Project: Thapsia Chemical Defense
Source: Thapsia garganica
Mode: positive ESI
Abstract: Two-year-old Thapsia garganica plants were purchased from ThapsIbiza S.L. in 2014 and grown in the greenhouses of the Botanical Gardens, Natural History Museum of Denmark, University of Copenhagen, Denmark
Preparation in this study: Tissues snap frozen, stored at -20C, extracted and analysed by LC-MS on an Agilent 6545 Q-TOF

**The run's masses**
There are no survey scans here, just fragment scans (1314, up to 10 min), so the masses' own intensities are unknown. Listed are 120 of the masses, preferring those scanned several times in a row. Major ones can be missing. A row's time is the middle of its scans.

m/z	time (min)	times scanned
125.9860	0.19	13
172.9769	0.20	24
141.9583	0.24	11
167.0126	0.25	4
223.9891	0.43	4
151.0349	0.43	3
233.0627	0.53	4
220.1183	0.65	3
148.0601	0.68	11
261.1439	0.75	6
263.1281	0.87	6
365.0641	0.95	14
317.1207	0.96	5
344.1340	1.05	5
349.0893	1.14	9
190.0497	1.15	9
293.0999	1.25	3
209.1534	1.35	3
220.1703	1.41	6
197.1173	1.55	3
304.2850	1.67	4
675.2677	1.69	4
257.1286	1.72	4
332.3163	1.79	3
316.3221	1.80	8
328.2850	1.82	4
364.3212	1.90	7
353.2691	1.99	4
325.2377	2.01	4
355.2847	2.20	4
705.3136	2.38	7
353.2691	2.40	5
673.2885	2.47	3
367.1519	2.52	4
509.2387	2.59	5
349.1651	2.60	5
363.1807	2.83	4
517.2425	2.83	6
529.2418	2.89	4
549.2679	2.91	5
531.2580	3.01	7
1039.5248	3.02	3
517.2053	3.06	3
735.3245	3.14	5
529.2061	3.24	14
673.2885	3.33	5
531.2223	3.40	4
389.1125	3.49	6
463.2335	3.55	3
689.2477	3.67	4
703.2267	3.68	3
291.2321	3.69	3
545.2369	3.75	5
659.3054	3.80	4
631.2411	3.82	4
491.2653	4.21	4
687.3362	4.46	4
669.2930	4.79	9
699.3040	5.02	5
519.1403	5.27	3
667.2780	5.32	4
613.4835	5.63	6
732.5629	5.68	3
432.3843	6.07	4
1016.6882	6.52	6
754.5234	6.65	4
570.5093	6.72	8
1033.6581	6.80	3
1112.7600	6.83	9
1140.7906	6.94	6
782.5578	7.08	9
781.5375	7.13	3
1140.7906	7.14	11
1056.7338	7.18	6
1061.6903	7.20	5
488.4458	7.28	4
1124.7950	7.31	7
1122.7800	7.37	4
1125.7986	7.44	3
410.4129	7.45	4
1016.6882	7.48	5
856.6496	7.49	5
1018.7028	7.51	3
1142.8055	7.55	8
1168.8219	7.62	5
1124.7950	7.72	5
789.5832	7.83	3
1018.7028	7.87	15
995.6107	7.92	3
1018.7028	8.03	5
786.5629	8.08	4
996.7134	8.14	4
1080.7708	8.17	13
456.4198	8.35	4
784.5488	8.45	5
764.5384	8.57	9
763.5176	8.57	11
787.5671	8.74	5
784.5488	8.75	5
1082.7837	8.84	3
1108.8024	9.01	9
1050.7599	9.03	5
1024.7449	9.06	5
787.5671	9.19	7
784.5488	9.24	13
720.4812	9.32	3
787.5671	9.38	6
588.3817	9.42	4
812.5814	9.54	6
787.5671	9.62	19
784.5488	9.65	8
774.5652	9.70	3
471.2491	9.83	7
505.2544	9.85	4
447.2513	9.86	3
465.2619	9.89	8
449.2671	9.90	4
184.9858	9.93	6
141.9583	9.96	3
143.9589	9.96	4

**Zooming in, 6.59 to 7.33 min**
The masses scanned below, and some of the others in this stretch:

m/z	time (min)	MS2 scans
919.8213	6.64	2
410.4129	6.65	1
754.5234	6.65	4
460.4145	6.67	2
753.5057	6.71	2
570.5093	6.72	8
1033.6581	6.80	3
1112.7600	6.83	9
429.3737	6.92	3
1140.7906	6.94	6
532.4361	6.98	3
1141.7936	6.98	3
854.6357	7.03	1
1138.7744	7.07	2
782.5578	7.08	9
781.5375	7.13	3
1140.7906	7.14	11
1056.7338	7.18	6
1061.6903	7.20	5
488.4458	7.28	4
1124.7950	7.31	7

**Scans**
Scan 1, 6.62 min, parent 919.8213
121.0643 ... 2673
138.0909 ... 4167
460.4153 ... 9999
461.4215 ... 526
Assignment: Tentative composition C60H107N2O4+. Confidence 0.87. Class: Phenols.
Peak assignments:
- 121.0643 C8H9O+
- 138.0909 C8H12NO+
- 460.4153 C30H54NO2+

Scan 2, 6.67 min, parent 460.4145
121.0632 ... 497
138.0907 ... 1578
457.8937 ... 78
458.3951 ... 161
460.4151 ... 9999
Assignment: [M+H]+ of C30H53NO2; a weak lead is N-Docosanoyltyramine, CCCCCCCCCCCCCCCCCCCCCC(=O)NCCc1ccc(O)cc1 or something close to it. Confidence 0.60.
Peak assignments:
- 121.0632 C8H9O+
- 138.0907 C8H12NO+
- 460.4151 precursor

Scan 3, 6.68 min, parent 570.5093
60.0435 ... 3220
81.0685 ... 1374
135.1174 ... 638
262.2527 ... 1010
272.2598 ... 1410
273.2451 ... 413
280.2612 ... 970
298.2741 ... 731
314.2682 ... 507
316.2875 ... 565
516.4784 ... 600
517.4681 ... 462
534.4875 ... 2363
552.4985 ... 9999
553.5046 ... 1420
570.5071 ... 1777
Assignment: C34H68NO5+; most likely C34H67NO5 as [M+H]+. No structure assigned. Confidence 0.93.
Peak assignments:
- 60.0435 C2H6NO+
- 81.0685 C6H9+
- 135.1174 C10H15+
- 262.2527 C18H32N+
- 280.2612 C18H34NO+
- 298.2741 C18H36NO2+
- 314.2682 C18H36NO3+
- 516.4784 C34H62NO2+ (3 H2O lost)
- 534.4875 C34H64NO3+ (2 H2O lost)
- 552.4985 C34H66NO4+ (H2O lost)
- 570.5071 precursor

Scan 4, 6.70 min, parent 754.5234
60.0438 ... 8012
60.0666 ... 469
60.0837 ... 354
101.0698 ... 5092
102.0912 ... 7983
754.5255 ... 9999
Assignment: By mass alone: 101.0698 C4H9N2O+, 60.0438 C2H6NO+.

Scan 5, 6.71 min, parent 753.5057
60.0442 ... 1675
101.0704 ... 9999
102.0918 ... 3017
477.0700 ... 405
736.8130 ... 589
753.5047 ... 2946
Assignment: By mass alone: 102.0918 C5H12NO+, 101.0704 C4H9N2O+, 60.0442 C2H6NO+.

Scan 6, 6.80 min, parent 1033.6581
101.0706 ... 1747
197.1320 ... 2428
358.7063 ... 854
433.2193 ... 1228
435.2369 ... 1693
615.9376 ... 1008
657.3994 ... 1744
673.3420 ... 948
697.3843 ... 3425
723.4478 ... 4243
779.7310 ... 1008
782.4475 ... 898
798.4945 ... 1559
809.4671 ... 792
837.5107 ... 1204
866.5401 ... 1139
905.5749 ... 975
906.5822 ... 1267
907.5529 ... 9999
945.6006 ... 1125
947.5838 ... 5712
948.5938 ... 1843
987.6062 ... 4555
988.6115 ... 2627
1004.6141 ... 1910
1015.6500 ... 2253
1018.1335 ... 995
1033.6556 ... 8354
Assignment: Losses from the precursor: H2O to 1015.6500. By mass alone: 101.0706 C4H9N2O+.

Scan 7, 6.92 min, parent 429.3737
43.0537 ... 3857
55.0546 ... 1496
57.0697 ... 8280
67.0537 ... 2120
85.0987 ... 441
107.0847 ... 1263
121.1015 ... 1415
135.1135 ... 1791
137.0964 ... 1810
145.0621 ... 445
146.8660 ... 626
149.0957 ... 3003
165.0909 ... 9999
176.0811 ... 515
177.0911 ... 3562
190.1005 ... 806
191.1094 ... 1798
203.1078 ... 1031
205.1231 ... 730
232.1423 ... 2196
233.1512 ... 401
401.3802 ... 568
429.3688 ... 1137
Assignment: Tentative composition C29H49O2+. Confidence 0.55. Class: Prenol lipids.
Peak assignments:
- 43.0537 C3H7+
- 55.0546 C4H7+
- 57.0697 C4H9+
- 67.0537 C5H7+
- 107.0847 C8H11+
- 121.1015 C9H13+
- 137.0964 C9H13O+
- 149.0957 C10H13O+
- 165.0909 C10H13O2+
- 177.0911 C11H13O2+
- 205.1231 C13H17O2+
- 233.1512 C15H21O2+ (C14H28 lost)
- 429.3688 precursor

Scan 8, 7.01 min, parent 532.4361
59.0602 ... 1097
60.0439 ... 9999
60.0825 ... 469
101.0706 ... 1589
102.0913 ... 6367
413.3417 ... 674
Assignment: By mass alone: 101.0706 C4H9N2O+, 60.0439 C2H6NO+, 59.0602 C2H7N2+.

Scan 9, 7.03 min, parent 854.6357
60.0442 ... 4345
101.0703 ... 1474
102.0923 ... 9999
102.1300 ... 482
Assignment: By mass alone: 101.0703 C4H9N2O+, 60.0442 C2H6NO+.

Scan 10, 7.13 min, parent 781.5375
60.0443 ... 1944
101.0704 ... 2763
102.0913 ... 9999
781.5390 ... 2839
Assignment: By mass alone: 101.0704 C4H9N2O+, 60.0443 C2H6NO+.

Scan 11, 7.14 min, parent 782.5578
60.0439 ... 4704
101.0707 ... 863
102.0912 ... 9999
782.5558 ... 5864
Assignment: By mass alone: 101.0707 C4H9N2O+, 60.0439 C2H6NO+.

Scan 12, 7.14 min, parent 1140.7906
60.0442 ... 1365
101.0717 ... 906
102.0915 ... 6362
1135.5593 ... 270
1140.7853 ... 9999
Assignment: By mass alone: 101.0717 C4H9N2O+, 60.0442 C2H6NO+.

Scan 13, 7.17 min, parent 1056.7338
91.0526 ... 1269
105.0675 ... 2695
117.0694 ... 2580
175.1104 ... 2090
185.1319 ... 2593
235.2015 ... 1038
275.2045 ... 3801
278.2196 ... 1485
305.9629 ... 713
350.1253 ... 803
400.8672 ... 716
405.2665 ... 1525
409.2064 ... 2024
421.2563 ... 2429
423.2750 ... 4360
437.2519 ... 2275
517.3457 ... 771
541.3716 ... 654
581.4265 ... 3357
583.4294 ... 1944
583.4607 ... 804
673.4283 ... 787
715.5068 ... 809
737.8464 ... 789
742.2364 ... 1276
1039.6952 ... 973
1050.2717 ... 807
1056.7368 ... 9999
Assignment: A weak lead: Hex2Cer 49:9;O2, C61H101NO13, [M+H]+. Confidence 0.58.
Peak assignments:
- 117.0694 C9H9+
- 175.1104 C12H15O+
- 185.1319 C14H17+
- 405.2665 C27H35NO2+•
- 409.2064 C18H33O10+
- 421.2563 C24H37O6+
- 423.2750 C24H39O6+
- 437.2519 C24H37O7+
- 517.3457 C38H45O+
- 581.4265 C30H61O10+
- 583.4607 C37H61NO4+•
- 673.4283 C39H61O9+
- 1056.7368 precursor

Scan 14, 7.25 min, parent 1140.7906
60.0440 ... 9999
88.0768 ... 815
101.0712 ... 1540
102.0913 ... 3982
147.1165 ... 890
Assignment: By mass alone: 147.1165 C11H15+, 101.0712 C4H9N2O+, 60.0440 C2H6NO+.

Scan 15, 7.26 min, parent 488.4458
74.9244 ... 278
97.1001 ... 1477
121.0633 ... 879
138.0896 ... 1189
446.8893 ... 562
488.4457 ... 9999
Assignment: Tentative composition C32H58NO2+. Confidence 0.81. Class: Phenols.
Peak assignments:
- 97.1001 C7H13+
- 121.0633 C8H9O+
- 488.4457 precursor

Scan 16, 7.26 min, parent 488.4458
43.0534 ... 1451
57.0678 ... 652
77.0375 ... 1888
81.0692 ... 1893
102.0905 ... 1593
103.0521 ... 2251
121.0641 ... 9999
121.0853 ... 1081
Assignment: [M+H]+ of C32H57NO2; a weak lead is N-Tetracosanoyltyramine, CCCCCCCCCCCCCCCCCCCCCCCC(=O)NCCc1ccc(O)cc1 or something close to it. Confidence 0.66.
Peak assignments:
- 43.0534 C3H7+
- 77.0375 C6H5+
- 81.0692 C6H9+
- 102.0905 C5H12NO+
- 121.0641 C8H9O+
Structure candidates for C32H57NO2 [M+H]+, most likely first:
- N-Tetracosanoyltyramine, CCCCCCCCCCCCCCCCCCCCCCCC(=O)NCCc1ccc(O)cc1, p=0.34
- N-(4-hydroxyphenyl)hexacosanamide, CCCCCCCCCCCCCCCCCCCCCCCCCC(=O)Nc1ccc(O)cc1, p=0.04
- not listed, p=0.62

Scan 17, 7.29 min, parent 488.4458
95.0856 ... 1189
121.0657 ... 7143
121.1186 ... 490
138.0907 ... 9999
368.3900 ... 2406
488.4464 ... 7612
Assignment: [M+H]+ of C32H57NO2; a weak lead is N-Tetracosanoyltyramine, CCCCCCCCCCCCCCCCCCCCCCCC(=O)NCCc1ccc(O)cc1 or something close to it. Confidence 0.59.
Peak assignments:
- 95.0856 C7H11+
- 138.0907 C8H12NO+
- 368.3900 C24H50NO+ (C8H8O lost)
- 488.4464 precursor

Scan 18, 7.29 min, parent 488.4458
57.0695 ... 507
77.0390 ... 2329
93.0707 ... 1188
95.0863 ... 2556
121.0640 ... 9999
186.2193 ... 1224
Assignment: The ion is C32H58NO2+. Confidence 1.00.
Peak assignments:
- 57.0695 C4H9+
- 77.0390 C6H5+
- 93.0707 C7H9+
- 95.0863 C7H11+
- 121.0640 C8H9O+

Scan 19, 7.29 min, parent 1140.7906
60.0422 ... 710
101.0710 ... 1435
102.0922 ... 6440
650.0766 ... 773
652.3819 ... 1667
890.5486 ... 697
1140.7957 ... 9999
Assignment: By mass alone: 102.0922 C5H12NO+, 101.0710 C4H9N2O+.

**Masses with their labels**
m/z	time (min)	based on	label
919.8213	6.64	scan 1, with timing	probably [2M+H]+ of the molecule that gives 460.4145 (tentatively N-Docosanoyltyramine or an isomer)
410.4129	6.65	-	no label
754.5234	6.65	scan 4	no label
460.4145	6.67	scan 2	tentatively N-Docosanoyltyramine or an isomer, C30H53NO2 [M+H]+
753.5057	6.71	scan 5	no label
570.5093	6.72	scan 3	probably C34H67NO5 [M+H]+
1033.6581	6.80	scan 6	no label
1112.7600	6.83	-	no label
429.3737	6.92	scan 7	tentatively C29H49O2+
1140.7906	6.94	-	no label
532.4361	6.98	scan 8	no label
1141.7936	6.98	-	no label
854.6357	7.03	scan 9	no label
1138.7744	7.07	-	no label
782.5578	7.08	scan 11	no label
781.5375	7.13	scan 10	no label
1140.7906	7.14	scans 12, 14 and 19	no label
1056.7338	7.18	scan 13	tentatively Hex2Cer 49:9;O2, C61H101NO13 [M+H]+
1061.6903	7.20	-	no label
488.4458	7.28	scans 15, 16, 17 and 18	tentatively N-Tetracosanoyltyramine or an isomer, C32H57NO2 [M+H]+
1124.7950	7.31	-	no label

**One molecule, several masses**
- At 6.67 min, 2 masses probably come from one molecule, tentatively N-Docosanoyltyramine or an isomer (C30H53NO2): 460.4145 [M+H]+ and 919.8213 [2M+H]+.